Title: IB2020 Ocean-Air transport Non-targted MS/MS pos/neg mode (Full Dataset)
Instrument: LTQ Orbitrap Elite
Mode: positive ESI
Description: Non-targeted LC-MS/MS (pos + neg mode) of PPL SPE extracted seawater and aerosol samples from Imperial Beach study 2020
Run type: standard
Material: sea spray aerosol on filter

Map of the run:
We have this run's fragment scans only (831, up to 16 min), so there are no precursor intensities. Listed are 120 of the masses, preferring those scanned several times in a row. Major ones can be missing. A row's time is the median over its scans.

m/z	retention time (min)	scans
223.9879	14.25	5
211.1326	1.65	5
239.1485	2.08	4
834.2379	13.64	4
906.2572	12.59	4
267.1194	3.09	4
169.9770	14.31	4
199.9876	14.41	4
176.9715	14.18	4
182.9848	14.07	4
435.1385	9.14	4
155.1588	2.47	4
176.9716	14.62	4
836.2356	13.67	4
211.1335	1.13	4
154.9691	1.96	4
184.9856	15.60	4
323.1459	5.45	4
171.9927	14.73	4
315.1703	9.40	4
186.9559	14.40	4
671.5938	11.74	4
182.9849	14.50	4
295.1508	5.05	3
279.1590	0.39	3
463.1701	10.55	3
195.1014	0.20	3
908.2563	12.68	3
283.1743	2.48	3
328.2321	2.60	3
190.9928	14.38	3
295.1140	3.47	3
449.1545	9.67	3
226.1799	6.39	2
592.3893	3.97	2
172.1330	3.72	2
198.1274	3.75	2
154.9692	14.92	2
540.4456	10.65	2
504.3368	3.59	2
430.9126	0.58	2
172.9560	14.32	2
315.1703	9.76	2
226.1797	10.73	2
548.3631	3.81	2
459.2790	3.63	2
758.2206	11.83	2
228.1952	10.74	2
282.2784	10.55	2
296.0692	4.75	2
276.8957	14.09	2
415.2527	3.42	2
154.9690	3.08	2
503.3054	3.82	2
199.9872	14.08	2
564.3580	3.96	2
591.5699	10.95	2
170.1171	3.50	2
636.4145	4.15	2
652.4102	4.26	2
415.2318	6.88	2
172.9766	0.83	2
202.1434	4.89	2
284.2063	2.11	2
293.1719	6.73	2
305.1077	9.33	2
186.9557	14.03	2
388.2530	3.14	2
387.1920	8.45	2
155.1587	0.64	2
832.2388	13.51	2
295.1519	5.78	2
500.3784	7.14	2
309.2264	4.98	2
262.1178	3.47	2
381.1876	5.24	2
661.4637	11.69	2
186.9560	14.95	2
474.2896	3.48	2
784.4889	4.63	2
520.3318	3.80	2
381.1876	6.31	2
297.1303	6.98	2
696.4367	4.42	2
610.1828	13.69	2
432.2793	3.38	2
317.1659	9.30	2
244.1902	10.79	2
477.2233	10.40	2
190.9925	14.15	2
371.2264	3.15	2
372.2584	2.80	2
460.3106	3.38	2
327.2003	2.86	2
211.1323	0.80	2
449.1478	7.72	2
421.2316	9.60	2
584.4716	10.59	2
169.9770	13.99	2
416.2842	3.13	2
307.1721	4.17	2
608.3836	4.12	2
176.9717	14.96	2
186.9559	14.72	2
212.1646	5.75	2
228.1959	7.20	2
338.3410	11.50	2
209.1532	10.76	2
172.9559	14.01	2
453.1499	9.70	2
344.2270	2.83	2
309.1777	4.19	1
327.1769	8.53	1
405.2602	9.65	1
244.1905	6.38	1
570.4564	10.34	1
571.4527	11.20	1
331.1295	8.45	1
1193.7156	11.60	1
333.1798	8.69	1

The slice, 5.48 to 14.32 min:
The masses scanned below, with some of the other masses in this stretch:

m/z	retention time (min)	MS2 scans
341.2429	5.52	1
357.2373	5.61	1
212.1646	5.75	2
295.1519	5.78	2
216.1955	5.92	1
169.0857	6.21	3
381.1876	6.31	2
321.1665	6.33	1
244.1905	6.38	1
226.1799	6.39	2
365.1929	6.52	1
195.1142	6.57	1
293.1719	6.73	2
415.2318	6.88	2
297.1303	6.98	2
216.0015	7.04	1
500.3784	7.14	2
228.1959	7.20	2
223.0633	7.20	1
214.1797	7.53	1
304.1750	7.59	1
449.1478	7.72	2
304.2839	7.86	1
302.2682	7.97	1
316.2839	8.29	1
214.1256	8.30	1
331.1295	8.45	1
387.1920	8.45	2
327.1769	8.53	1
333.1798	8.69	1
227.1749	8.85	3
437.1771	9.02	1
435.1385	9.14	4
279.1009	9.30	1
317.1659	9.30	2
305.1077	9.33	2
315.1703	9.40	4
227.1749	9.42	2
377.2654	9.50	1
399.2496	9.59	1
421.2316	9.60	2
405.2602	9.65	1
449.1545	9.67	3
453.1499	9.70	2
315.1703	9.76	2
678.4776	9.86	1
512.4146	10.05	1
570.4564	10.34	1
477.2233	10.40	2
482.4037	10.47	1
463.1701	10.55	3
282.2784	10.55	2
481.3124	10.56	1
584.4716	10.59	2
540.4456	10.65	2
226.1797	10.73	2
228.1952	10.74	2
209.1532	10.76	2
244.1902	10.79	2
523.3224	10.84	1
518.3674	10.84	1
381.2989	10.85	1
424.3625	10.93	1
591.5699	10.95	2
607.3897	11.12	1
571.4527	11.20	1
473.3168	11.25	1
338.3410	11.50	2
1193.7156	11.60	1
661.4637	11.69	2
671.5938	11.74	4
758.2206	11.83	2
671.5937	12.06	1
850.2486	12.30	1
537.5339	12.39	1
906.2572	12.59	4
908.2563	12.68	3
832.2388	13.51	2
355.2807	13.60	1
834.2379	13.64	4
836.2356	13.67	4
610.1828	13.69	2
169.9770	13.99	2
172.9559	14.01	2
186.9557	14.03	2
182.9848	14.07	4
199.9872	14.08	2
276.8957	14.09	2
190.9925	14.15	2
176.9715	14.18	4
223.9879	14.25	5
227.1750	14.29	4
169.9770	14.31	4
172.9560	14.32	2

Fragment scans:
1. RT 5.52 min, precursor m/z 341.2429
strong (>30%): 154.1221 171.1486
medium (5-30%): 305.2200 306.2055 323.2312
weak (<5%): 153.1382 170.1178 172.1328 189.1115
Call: Likely formula C18H32N2O4 ([M+H]+, ion C18H33N2O4+). (p = 0.88).
Fragment ions:
- 323.2312 = C18H31N2O3+ (H2O lost)
- 306.2055 = C18H28NO3+ (H2O + NH3 lost)
- 305.2200 = C18H29N2O2+ (2 H2O lost)
- 171.1486 = C9H19N2O+ (C9H14O3 lost)
- 170.1178 = C9H16NO2+ (C9H17NO2 lost)
- 154.1221 = C9H16NO+ (C9H17NO3 lost)
- 153.1382 = C9H17N2+ (C9H16O4 lost)

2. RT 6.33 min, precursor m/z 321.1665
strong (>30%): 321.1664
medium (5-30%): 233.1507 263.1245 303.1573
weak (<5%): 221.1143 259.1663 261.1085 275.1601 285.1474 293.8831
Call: Likely formula C16H26O5 ([M+Na]+, ion C16H26NaO5+). (p = 0.94).
Structure candidates for C16H26O5 [M+Na]+, most likely first:
- 20% CC1CCC2(C)C(C)C(O)OC3OC4(C)CCC1C32OO4
- 5% CC1CCC2C(C)C(O)OC3OC4(C)CCC1C32COO4
- 5% CC1CCC2C(C)C(O)OC3OC4(C)CCCC1C32OO4
- 70% other
Fragment ions:
- 321.1664 = C16H26NaO5+ (precursor)
- 275.1601 = C15H24NaO3+ (CH2O2 lost)
- 263.1245 = C13H20NaO4+ (C3H6O lost)
- 261.1085 = C13H18NaO4+ (C3H8O lost)
- 259.1663 = C15H24NaO2+ (CH2O3 lost)
- 233.1507 = C13H22NaO2+ (C3H4O3 lost)
- 221.1143 = C11H18NaO3+ (C5H8O2 lost)

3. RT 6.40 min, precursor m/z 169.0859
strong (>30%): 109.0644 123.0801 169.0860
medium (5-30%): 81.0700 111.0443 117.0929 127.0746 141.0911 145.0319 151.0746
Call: Likely formula C9H12O3 ([M+H]+, ion C9H13O3+). (p = 0.85).
Structure candidates for C9H12O3 [M+H]+, most likely first:
- 11% 3-methyl-2-(3-oxobutyl)-2H-furan-5-one, CC(=O)CCC1OC(=O)C=C1C
- 4% 3,5-dimethyl-5-(2-oxopropyl)furan-2-one, CC(=O)CC1(C)C=C(C)C(=O)O1
- 3% 8-oxaspiro[4.5]decane-7,9-dione, O=C1CC2(CCCC2)CC(=O)O1
- 82% other
Fragment ions:
- 169.0860 = C9H13O3+ (precursor)
- 151.0746 = C9H11O2+ (H2O lost)
- 141.0911 = C8H13O2+ (CO lost)
- 127.0746 = C7H11O2+ (C2H2O lost)
- 123.0801 = C8H11O+ (CH2O2 lost)
- 111.0443 = C6H7O2+ (C3H6O lost)
- 109.0644 = C7H9O+ (C2H4O2 lost)
- 81.0700 = C6H9+ (C3H4O3 lost)

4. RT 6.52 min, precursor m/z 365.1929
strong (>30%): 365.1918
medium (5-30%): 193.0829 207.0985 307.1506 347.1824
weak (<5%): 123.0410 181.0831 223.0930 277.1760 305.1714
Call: Likely formula C18H30O6 ([M+Na]+, ion C18H30NaO6+). (p = 0.90).
Fragment ions:
- 365.1918 = C18H30NaO6+ (precursor)
- 347.1824 = C18H28NaO5+ (H2O lost)
- 307.1506 = C15H24NaO5+ (C3H6O lost)
- 305.1714 = C16H26NaO4+ (C2H4O2 lost)
- 277.1760 = C15H26NaO3+ (C3H4O3 lost)
- 223.0930 = C10H16NaO4+ (C8H14O2 lost)
- 207.0985 = C10H16NaO3+ (C8H14O3 lost)
- 193.0829 = C9H14NaO3+ (C9H16O3 lost)
- 181.0831 = C8H14NaO3+ (C10H16O3 lost)
- 123.0410 = C5H8NaO2+

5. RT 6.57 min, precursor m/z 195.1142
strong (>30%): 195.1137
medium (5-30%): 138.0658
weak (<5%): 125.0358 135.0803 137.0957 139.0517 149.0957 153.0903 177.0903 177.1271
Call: Tentative composition C8H20O3P+. The call may need more than this one scan.

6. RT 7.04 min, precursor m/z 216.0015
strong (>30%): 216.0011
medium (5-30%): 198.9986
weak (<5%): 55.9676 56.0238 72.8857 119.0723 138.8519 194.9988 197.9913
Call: Likely formula C8H10BrNO ([M+H]+, ion C8H11BrNO+). (p = 0.91).
Fragment ions:
- 216.0011 = C8H11BrNO+ (precursor)
- 198.9986 = C8H10BrN+•
- 197.9913 = C8H9BrN+ (H2O lost)
- 119.0723 = C8H9N+•

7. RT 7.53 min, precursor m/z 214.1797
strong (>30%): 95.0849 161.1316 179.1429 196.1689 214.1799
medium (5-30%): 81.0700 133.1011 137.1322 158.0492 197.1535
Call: Composition C12H24NO2+; not identified further. (p = 1.00).
Fragment ions:
- 214.1799 = C12H24NO2+ (precursor)
- 197.1535 = C12H21O2+ (NH3 lost)
- 196.1689 = C12H22NO+ (H2O lost)
- 179.1429 = C12H19O+ (H2O + NH3 lost)
- 161.1316 = C12H17+ (2 H2O + NH3 lost)
- 137.1322 = C10H17+ (C2H7NO2 lost)
- 133.1011 = C10H13+
- 95.0849 = C7H11+ (C5H13NO2 lost)
- 81.0700 = C6H9+ (C6H15NO2 lost)

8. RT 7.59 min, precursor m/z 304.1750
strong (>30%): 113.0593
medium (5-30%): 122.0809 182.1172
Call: Composition C14H26NO6+; not identified further. (p = 1.00).
Fragment ions:
- 182.1172 = C10H16NO2+ (C4H10O4 lost)
- 113.0593 = C6H9O2+ (C8H17NO4 lost)

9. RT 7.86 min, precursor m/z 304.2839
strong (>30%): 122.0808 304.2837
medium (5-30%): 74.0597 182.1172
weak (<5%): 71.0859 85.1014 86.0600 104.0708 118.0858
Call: Composition C17H38NO3+; not identified further. (p = 0.95).
Structure candidates for C17H37NO3 [M+H]+, most likely first:
- 39% N,N-bis(2-hydroxyethyl)tridecan-1-amine oxide, CCCCCCCCCCCCC[N+]([O-])(CCO)CCO
- 61% other
Fragment ions:
- 304.2837 = C17H38NO3+ (precursor)
- 122.0808 = C4H12NO3+ (C13H26 lost)
- 118.0858 = C5H12NO2+ (C12H26O lost)
- 104.0708 = C4H10NO2+
- 86.0600 = C4H8NO+
- 85.1014 = C6H13+
- 74.0597 = C3H8NO+
- 71.0859 = C5H11+

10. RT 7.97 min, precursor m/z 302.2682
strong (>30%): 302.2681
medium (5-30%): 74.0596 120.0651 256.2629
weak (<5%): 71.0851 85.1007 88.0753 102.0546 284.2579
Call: Level 3: related to the [M+H]+ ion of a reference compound, CCCCCCCCC(C)NC(C(=O)O)C(C)O, with +C3H6 (+42.0470 Da). So [M+H]+ of C17H35NO3. The scaffold is a hypothesis.
Fragment ions:
- 302.2681 = C17H36NO3+ (precursor)
- 284.2579 = C17H34NO2+ (H2O lost)
- 256.2629 = C16H34NO+ (CH2O2 lost)
- 120.0651 = C4H10NO3+ (C13H26 lost)
- 102.0546 = C4H8NO2+
- 85.1007 = C6H13+
- 74.0596 = C3H8NO+
- 71.0851 = C5H11+

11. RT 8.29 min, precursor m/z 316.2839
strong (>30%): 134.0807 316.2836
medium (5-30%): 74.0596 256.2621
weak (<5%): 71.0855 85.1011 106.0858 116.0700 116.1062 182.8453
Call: Likely formula C18H37NO3 ([M+H]+, ion C18H38NO3+). (p = 0.74).
Fragment ions:
- 316.2836 = C18H38NO3+ (precursor)
- 256.2621 = C16H34NO+ (C2H4O2 lost)
- 134.0807 = C5H12NO3+ (C13H26 lost)
- 116.1062 = C6H14NO+
- 116.0700 = C5H10NO2+
- 106.0858 = C4H12NO2+
- 85.1011 = C6H13+
- 74.0596 = C3H8NO+
- 71.0855 = C5H11+

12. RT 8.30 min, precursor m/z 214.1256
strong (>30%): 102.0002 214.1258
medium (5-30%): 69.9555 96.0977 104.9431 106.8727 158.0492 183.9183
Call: Tentatively Octhilinone, CCCCCCCCn1sccc1=O (C11H19NOS, [M+H]+). (p = 0.64).
Structure candidates for C11H19NOS [M+H]+, most likely first:
- 64% Octhilinone, CCCCCCCCn1sccc1=O
- 36% other
Fragment ions:
- 214.1258 = C11H20NOS+ (precursor)
- 102.0002 = C3H4NOS+ (C8H16 lost)

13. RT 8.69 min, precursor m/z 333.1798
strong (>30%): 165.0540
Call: [M+H]+ of C18H24N2O4: Isoxaben, CCC(C)(CC)c1cc(NC(=O)c2c(OC)cccc2OC)on1. (p = 0.97). Likely class: Benzene and substituted derivatives.
Structure candidates for C18H24N2O4 [M+H]+, most likely first:
- 97% Isoxaben, CCC(C)(CC)c1cc(NC(=O)c2c(OC)cccc2OC)on1
- 3% other
Fragment ions:
- 165.0540 = C9H9O3+ from *C(=O)c1c(OC)cccc1OC

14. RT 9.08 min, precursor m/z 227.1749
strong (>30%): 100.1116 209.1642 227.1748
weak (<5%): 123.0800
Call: Composition C12H23N2O2+; not identified further. (p = 1.00).
Fragment ions:
- 227.1748 = C12H23N2O2+ (precursor)
- 209.1642 = C12H21N2O+ (H2O lost)
- 100.1116 = C6H14N+ (C6H9NO2 lost)

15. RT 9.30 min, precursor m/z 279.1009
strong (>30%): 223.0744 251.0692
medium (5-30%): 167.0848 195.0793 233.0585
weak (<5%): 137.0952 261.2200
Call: Likely formula C18H14O3 ([M+H]+, ion C18H15O3+). (p = 0.81).
Structure candidates, most likely first:
- 49% 2-ethoxy-3-phenylnaphthalene-1,4-dione, CCOC1=C(c2ccccc2)C(=O)c2ccccc2C1=O as [M+H]+
- 7% 2-ethoxy-6-phenylnaphthalene-1,4-dione, CCOC1=CC(=O)c2cc(-c3ccccc3)ccc2C1=O as [M+H]+
- 4% ethyl 2-[3-(2-hydroxyphenyl)prop-2-enoyl]benzoate, CCOC(=O)c1ccccc1C(=O)C=Cc1ccccc1O as [M+H-H2O]+
- 3% CCOC1=C(c2ccccc2)C(=O)C(=O)c2ccccc21 as [M+H]+ (in silico)
- 37% other
Fragment ions:
- 251.0692 = C16H11O3+ (C2H4 lost)
- 233.0585 = C16H9O2+ (C2H6O lost)
- 223.0744 = C15H11O2+ (C3H4O lost)
- 195.0793 = C14H11O+ (C4H4O2 lost)
- 167.0848 = C13H11+ (C5H4O3 lost)

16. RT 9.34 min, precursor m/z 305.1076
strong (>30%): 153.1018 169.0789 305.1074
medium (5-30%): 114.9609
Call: [M+H]+ of C12H21N2O3PS: diazinon, CCOP(=S)(OCC)Oc1cc(C)nc(C(C)C)n1. (p = 0.93). Likely class: Carboxylic acids and derivatives.
Structure candidates for C12H21N2O3PS [M+H]+, most likely first:
- 93% diazinon, CCOP(=S)(OCC)Oc1cc(C)nc(C(C)C)n1
- 7% other
Fragment ions:
- 305.1074 = C12H22N2O3PS+ (precursor)
- 169.0789 = C8H13N2S+ (C4H9O3P lost)
- 114.9609 = H4O3PS+ (C12H18N2 lost)

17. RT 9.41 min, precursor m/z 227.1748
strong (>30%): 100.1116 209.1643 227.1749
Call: Composition C12H23N2O2+; not identified further. (p = 1.00).
Fragment ions:
- 227.1749 = C12H23N2O2+ (precursor)
- 209.1643 = C12H21N2O+ (H2O lost)
- 100.1116 = C6H14N+ (C6H9NO2 lost)

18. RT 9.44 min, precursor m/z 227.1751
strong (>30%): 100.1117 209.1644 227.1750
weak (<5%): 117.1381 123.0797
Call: Composition C12H23N2O2+; not identified further. (p = 1.00).
Fragment ions:
- 227.1750 = C12H23N2O2+ (precursor)
- 209.1644 = C12H21N2O+ (H2O lost)
- 100.1117 = C6H14N+ (C6H9NO2 lost)

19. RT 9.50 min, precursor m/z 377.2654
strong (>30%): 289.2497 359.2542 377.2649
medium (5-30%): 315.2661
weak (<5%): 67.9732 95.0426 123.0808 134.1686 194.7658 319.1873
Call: Likely formula C21H38O4 ([M+Na]+, ion C21H38NaO4+). (p = 0.96).
Structure candidates for C21H38O4 [M+Na]+, most likely first:
- 12% Rioprostil, CCCCC(C)(O)CC=CC1C(O)CC(=O)C1CCCCCCCO
- 6% CCCCC(CC)CC(C)=CC1(CC)CC(CC)C(CC(=O)O)OO1
- 82% other
Fragment ions:
- 377.2649 = C21H38NaO4+ (precursor)
- 359.2542 = C21H36NaO3+ (H2O lost)
- 319.1873 = C17H28NaO4+ (C4H10 lost)
- 289.2497 = C18H34NaO+ (C3H4O3 lost)
- 123.0808 = C8H11O+

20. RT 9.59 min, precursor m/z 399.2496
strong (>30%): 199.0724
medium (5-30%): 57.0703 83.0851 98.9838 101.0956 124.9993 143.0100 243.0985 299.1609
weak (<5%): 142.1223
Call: Level 2: Tri(butoxyethyl)phosphate | C18H39O7P | [M+H]+ | CCCCOCCOP(=O)(OCCOCCCC)OCCOCCCC. Class: Organic acids and derivatives > Organic phosphoric acids and derivatives.
Fragment ions:
- 299.1609 = C12H28O6P+ (C6H12O lost)
- 243.0985 = C8H20O6P+ (C10H20O lost)
- 199.0724 = C6H16O5P+
- 143.0100 = C2H8O5P+
- 124.9993 = C2H6O4P+
- 101.0956 = C6H13O+
- 98.9838 = H4O4P+
- 83.0851 = C6H11+
- 57.0703 = C4H9+

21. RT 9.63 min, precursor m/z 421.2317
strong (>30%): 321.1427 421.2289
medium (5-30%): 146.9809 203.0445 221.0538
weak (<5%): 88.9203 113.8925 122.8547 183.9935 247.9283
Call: Appears at about the same time as scan 20, and together they fit one molecule, C18H39O7P, as [M+H]+ there and [M+Na]+ here. So this ion is probably C18H39NaO7P+.
Structure candidates for C18H39O7P [M+Na]+, most likely first:
- 17% Tri(butoxyethyl)phosphate, CCCCOCCOP(=O)(OCCOCCCC)OCCOCCCC
- 83% other
Fragment ions:
- 421.2289 = C18H39NaO7P+ (precursor)
- 321.1427 = C12H27NaO6P+ (C6H12O lost)
- 221.0538 = C6H15NaO5P+
- 203.0445 = C6H13NaO4P+
- 146.9809 = C2H5NaO4P+

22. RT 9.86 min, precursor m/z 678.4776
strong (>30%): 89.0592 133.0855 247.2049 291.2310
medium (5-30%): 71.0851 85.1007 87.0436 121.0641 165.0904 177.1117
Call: Composition C35H68NO11+; not identified further. (p = 0.99).
Fragment ions:
- 291.2310 = C19H31O2+
- 247.2049 = C17H27O+
- 177.1117 = C8H17O4+
- 165.0904 = C10H13O2+
- 133.0855 = C6H13O3+
- 121.0641 = C8H9O+
- 89.0592 = C4H9O2+
- 87.0436 = C4H7O2+
- 85.1007 = C6H13+
- 71.0851 = C5H11+

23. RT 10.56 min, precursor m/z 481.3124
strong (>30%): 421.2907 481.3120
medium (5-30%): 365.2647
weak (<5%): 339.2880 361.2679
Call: Likely formula C25H46O7 ([M+Na]+, ion C25H46NaO7+). (p = 0.98). Likely class: Fatty Acyls.
Structure candidates for C25H46O7 [M+Na]+, most likely first:
- 10% CCCCCCCCCCCCCCCC(CC(=O)OC(CO)COC(C)=O)OC(C)=O
- 90% other
Fragment ions:
- 481.3120 = C25H46NaO7+ (precursor)
- 421.2907 = C23H42NaO5+ (C2H4O2 lost)
- 365.2647 = C20H38NaO4+ (C5H8O3 lost)

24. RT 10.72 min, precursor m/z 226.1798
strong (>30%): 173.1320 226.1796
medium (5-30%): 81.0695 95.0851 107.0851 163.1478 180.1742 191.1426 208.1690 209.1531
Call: Composition C13H24NO2+; not identified further. (p = 1.00).
Fragment ions:
- 226.1796 = C13H24NO2+ (precursor)
- 209.1531 = C13H21O2+ (NH3 lost)
- 208.1690 = C13H22NO+ (H2O lost)
- 191.1426 = C13H19O+ (H2O + NH3 lost)
- 180.1742 = C12H22N+ (CH2O2 lost)
- 173.1320 = C13H17+ (2 H2O + NH3 lost)
- 163.1478 = C12H19+ (CH5NO2 lost)
- 107.0851 = C8H11+ (C5H13NO2 lost)
- 95.0851 = C7H11+ (C6H13NO2 lost)
- 81.0695 = C6H9+ (C7H15NO2 lost)

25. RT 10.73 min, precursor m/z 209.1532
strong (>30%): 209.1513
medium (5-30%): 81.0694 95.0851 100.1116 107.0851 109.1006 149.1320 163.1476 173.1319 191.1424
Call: Composition C13H21O2+; not identified further. (p = 1.00).
Fragment ions:
- 209.1513 = C13H21O2+ (precursor)
- 191.1424 = C13H19O+ (H2O lost)
- 173.1319 = C13H17+ (2 H2O lost)
- 163.1476 = C12H19+ (CH2O2 lost)
- 149.1320 = C11H17+ (C2H4O2 lost)
- 109.1006 = C8H13+ (C5H8O2 lost)
- 107.0851 = C8H11+ (C5H10O2 lost)
- 95.0851 = C7H11+ (C6H10O2 lost)
- 81.0694 = C6H9+ (C7H12O2 lost)

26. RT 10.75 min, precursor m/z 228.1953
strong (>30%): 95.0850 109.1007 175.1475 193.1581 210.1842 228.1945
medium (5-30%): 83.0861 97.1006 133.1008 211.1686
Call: Composition C13H26NO2+; not identified further. (p = 1.00). Likely class: Fatty Acyls.
Fragment ions:
- 228.1945 = C13H26NO2+ (precursor)
- 211.1686 = C13H23O2+ (NH3 lost)
- 210.1842 = C13H24NO+ (H2O lost)
- 193.1581 = C13H21O+ (H2O + NH3 lost)
- 175.1475 = C13H19+ (2 H2O + NH3 lost)
- 133.1008 = C10H13+
- 109.1007 = C8H13+ (C5H13NO2 lost)
- 97.1006 = C7H13+ (C6H13NO2 lost)
- 95.0850 = C7H11+ (C6H15NO2 lost)
- 83.0861 = C6H11+ (C7H15NO2 lost)

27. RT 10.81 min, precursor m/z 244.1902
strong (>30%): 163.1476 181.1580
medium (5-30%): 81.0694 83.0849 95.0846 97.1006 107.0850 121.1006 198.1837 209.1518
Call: Composition C13H26NO3+; not identified further. (p = 1.00).
Fragment ions:
- 209.1518 = C13H21O2+ (H2O + NH3 lost)
- 198.1837 = C12H24NO+ (CH2O2 lost)
- 181.1580 = C12H21O+ (CH5NO2 lost)
- 163.1476 = C12H19+
- 121.1006 = C9H13+
- 107.0850 = C8H11+
- 97.1006 = C7H13+ (C6H13NO3 lost)
- 95.0846 = C7H11+ (C6H15NO3 lost)
- 83.0849 = C6H11+ (C7H15NO3 lost)
- 81.0694 = C6H9+ (C7H17NO3 lost)

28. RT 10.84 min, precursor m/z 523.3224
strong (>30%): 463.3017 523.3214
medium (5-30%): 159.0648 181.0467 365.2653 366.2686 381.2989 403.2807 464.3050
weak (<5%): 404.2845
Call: [M+Na]+ of C27H48O8; a weak lead is 2,3-diacetyloxypropyl 12-acetyloxyoctadecanoate, CCCCCCC(CCCCCCCCCCC(=O)OCC(COC(C)=O)OC(C)=O)OC(C)=O or something close to it. (p = 0.52).
Structure candidates for C27H48O8 [M+Na]+, most likely first:
- 37% 2,3-diacetyloxypropyl 12-acetyloxyoctadecanoate, CCCCCCC(CCCCCCCCCCC(=O)OCC(COC(C)=O)OC(C)=O)OC(C)=O
- 7% 1,3-diacetyloxypropan-2-yl 12-acetyloxyoctadecanoate, CCCCCCC(CCCCCCCCCCC(=O)OC(COC(C)=O)COC(C)=O)OC(C)=O
- 6% CCCCCCCC(CCCCCCCCCC(=O)OCC(COC(C)=O)OC(C)=O)OC(C)=O
- 3% 2,3-diacetyloxypropyl 3-acetyloxyoctadecanoate, CCCCCCCCCCCCCCCC(CC(=O)OCC(COC(C)=O)OC(C)=O)OC(C)=O
- 47% other
Fragment ions:
- 523.3214 = C27H48NaO8+ (precursor)
- 463.3017 = C25H44NaO6+ (C2H4O2 lost)
- 403.2807 = C23H40NaO4+ (C4H8O4 lost)
- 381.2989 = C23H41O4+ (C4H7NaO4 lost)
- 365.2653 = C20H38NaO4+ (C7H10O4 lost)
- 181.0467 = C7H10NaO4+
- 159.0648 = C7H11O4+

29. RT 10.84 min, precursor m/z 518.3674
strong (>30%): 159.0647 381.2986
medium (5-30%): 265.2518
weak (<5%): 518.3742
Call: Elutes with scan 28, and the two masses fit one molecule, C27H48O8, as [M+Na]+ there and [M+NH4]+ here. That would make the ion C27H52NO8+.
Structure candidates for C27H48O8 [M+NH4]+, most likely first:
- 45% 2,3-diacetyloxypropyl 12-acetyloxyoctadecanoate, CCCCCCC(CCCCCCCCCCC(=O)OCC(COC(C)=O)OC(C)=O)OC(C)=O
- 7% 1,3-diacetyloxypropan-2-yl 12-acetyloxyoctadecanoate, CCCCCCC(CCCCCCCCCCC(=O)OC(COC(C)=O)COC(C)=O)OC(C)=O
- 6% CCCCCCCC(CCCCCCCCCC(=O)OCC(COC(C)=O)OC(C)=O)OC(C)=O
- 4% 2,3-diacetyloxypropyl 9-acetyloxyoctadecanoate, CCCCCCCCCC(CCCCCCCC(=O)OCC(COC(C)=O)OC(C)=O)OC(C)=O
- 3% 1,3-diacetyloxypropan-2-yl 10-acetyloxyoctadecanoate, CCCCCCCCC(CCCCCCCCC(=O)OC(COC(C)=O)COC(C)=O)OC(C)=O
- 35% other
Fragment ions:
- 381.2986 = C23H41O4+ (C4H11NO4 lost)
- 265.2518 = C18H33O+
- 159.0647 = C7H11O4+

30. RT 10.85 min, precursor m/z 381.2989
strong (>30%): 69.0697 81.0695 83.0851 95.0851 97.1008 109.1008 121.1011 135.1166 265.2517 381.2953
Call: Composition C23H41O4+; not identified further. (p = 1.00). Likely class: Glycerolipids.
Fragment ions:
- 381.2953 = C23H41O4+ (precursor)
- 265.2517 = C18H33O+ (C5H8O3 lost)
- 135.1166 = C10H15+
- 121.1011 = C9H13+
- 109.1008 = C8H13+
- 97.1008 = C7H13+
- 95.0851 = C7H11+
- 83.0851 = C6H11+
- 81.0695 = C6H9+
- 69.0697 = C5H9+

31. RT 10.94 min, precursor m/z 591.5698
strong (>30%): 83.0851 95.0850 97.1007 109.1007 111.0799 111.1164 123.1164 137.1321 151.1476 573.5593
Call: Tentative composition C39H75O3+. (p = 0.70).
Fragment ions:
- 573.5593 = C39H73O2+ (H2O lost)
- 151.1476 = C11H19+
- 137.1321 = C10H17+
- 123.1164 = C9H15+
- 111.1164 = C8H15+
- 111.0799 = C7H11O+
- 109.1007 = C8H13+
- 97.1007 = C7H13+
- 95.0850 = C7H11+
- 83.0851 = C6H11+

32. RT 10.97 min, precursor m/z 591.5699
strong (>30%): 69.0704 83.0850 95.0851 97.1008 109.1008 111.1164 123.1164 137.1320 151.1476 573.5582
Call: Tentative composition C39H75O3+. (p = 0.70).
Fragment ions:
- 573.5582 = C39H73O2+ (H2O lost)
- 151.1476 = C11H19+
- 137.1320 = C10H17+
- 123.1164 = C9H15+
- 111.1164 = C8H15+
- 109.1008 = C8H13+
- 97.1008 = C7H13+
- 95.0851 = C7H11+
- 83.0850 = C6H11+
- 69.0704 = C5H9+

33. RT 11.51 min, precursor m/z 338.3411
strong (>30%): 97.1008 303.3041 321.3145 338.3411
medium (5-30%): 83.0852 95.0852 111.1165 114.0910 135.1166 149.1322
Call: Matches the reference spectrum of FA 22:1 amide: C22H43NO, ion [M+H]+. Double-bond position and branching are not determined. (fatty acid amide).
Fragment ions:
- 338.3411 = C22H44NO+ (precursor)
- 321.3145 = C22H41O+ (NH3 lost)
- 303.3041 = C22H39+ (H2O + NH3 lost)
- 149.1322 = C11H17+
- 135.1166 = C10H15+
- 114.0910 = C6H12NO+
- 111.1165 = C8H15+
- 97.1008 = C7H13+
- 95.0852 = C7H11+
- 83.0852 = C6H11+

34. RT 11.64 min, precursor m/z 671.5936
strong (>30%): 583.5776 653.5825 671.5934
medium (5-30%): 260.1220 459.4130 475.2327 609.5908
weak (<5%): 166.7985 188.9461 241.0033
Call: Likely inorganic or metal-containing ion. (p = 0.65)

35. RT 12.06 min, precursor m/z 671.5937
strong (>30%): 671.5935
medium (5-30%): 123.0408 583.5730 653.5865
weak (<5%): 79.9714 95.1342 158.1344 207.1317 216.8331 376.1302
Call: Tentative composition C42H80NaO4+. This ion alone may not settle the call.

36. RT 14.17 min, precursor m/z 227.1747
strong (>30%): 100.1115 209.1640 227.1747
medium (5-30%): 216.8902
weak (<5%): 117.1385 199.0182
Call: Composition C12H23N2O2+; not identified further. (p = 1.00).
Fragment ions:
- 227.1747 = C12H23N2O2+ (precursor)
- 209.1640 = C12H21N2O+ (H2O lost)
- 100.1115 = C6H14N+ (C6H9NO2 lost)

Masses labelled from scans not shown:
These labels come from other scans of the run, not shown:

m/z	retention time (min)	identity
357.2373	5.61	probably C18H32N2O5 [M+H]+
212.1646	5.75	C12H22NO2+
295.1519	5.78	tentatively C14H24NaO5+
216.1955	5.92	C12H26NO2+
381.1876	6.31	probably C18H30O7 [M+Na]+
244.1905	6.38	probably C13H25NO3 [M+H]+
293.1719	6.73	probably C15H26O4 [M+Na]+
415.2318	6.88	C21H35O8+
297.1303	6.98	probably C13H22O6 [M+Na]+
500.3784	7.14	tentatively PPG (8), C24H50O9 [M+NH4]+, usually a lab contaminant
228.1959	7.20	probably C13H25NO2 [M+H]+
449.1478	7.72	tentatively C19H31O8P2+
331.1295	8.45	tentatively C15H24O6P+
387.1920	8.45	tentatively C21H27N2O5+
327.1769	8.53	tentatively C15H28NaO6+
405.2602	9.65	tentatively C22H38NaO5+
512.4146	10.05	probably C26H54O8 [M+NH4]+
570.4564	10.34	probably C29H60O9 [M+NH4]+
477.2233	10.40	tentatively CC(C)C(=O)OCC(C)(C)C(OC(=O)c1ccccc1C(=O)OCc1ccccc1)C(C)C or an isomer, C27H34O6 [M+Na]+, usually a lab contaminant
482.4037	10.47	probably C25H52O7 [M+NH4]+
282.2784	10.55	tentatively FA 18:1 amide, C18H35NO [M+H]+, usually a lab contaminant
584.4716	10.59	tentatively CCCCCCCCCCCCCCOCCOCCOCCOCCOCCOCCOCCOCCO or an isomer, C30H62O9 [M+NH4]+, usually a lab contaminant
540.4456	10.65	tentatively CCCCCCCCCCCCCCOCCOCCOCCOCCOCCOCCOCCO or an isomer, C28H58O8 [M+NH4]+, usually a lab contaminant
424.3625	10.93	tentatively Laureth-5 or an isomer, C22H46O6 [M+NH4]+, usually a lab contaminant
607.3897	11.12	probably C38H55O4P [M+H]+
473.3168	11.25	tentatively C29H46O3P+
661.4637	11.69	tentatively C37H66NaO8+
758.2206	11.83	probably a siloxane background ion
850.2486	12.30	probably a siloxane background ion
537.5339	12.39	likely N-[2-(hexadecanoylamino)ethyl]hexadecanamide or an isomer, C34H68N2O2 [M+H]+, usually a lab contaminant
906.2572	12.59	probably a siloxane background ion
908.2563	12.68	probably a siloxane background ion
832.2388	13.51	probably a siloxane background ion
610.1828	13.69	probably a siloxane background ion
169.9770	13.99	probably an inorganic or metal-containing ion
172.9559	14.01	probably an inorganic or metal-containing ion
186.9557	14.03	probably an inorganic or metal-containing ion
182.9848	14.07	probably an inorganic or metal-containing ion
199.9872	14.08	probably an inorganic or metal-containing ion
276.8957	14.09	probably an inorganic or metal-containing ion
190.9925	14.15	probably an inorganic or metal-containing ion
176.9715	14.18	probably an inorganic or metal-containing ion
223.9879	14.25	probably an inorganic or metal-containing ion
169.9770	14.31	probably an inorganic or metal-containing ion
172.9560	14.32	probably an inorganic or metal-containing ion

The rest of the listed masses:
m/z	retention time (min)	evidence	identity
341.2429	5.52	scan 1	probably C18H32N2O4 [M+H]+
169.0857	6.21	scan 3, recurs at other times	probably C9H12O3 [M+H]+ (perhaps background, or a peak's tail)
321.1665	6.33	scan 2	probably C16H26O5 [M+Na]+
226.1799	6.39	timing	probably [M+H-H2O]+ of the molecule that gives 244.1905 (C13H25NO3)
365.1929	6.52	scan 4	probably C18H30O6 [M+Na]+
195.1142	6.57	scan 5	tentatively C8H20O3P+
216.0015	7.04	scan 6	probably C8H10BrNO [M+H]+
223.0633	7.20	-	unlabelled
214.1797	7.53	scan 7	C12H24NO2+
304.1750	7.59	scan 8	C14H26NO6+
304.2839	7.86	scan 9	C17H38NO3+
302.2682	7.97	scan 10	probably C17H35NO3 [M+H]+
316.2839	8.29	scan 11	probably C18H37NO3 [M+H]+
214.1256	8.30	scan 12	tentatively Octhilinone, C11H19NOS [M+H]+, usually a lab contaminant
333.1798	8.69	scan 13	Isoxaben, C18H24N2O4 [M+H]+
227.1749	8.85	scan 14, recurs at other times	C12H23N2O2+ (perhaps background, or a peak's tail)
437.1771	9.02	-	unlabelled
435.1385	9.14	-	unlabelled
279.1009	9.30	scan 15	probably C18H14O3 [M+H]+
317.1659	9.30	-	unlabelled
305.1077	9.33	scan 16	diazinon, C12H21N2O3PS [M+H]+
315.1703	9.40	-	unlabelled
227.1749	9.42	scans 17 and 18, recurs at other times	C12H23N2O2+ (perhaps background, or a peak's tail)
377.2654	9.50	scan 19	probably C21H38O4 [M+Na]+
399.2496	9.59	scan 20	putatively Tri(butoxyethyl)phosphate, C18H39O7P [M+H]+, usually a lab contaminant
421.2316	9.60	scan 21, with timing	probably [M+Na]+ of the molecule that gives 399.2496 (putatively Tri(butoxyethyl)phosphate), usually a lab contaminant
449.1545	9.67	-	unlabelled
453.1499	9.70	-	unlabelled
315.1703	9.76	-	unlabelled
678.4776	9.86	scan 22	C35H68NO11+
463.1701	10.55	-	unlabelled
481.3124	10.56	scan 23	probably C25H46O7 [M+Na]+
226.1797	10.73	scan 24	C13H24NO2+
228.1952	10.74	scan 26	C13H26NO2+
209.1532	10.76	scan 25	C13H21O2+
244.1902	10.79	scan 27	C13H26NO3+
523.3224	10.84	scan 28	tentatively 2,3-diacetyloxypropyl 12-acetyloxyoctadecanoate or an isomer, C27H48O8 [M+Na]+
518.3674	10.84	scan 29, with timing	probably [M+NH4]+ of the molecule that gives 523.3224 (C27H48O8)
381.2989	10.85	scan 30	C23H41O4+
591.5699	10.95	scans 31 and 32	tentatively C39H75O3+
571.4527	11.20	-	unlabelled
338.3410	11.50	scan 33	putatively FA 22:1 amide, C22H43NO [M+H]+, usually a lab contaminant
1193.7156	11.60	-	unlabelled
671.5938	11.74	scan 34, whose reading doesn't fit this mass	unlabelled
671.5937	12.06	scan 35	tentatively C42H80NaO4+
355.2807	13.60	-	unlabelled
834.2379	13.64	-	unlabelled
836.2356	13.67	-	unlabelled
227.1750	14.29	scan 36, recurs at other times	C12H23N2O2+ (perhaps background, or a peak's tail)

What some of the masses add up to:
- At 6.38 min, 2 masses probably come from one molecule, C13H25NO3: 244.1905 [M+H]+ and 226.1799 [M+H-H2O]+.
- At 9.59 min, 2 masses probably come from one molecule, putatively Tri(butoxyethyl)phosphate (C18H39O7P), usually a lab contaminant: 399.2496 [M+H]+ and 421.2316 [M+Na]+.
- At 10.84 min, 2 masses probably come from one molecule, tentatively 2,3-diacetyloxypropyl 12-acetyloxyoctadecanoate or an isomer (C27H48O8): 523.3224 [M+Na]+ and 518.3674 [M+NH4]+.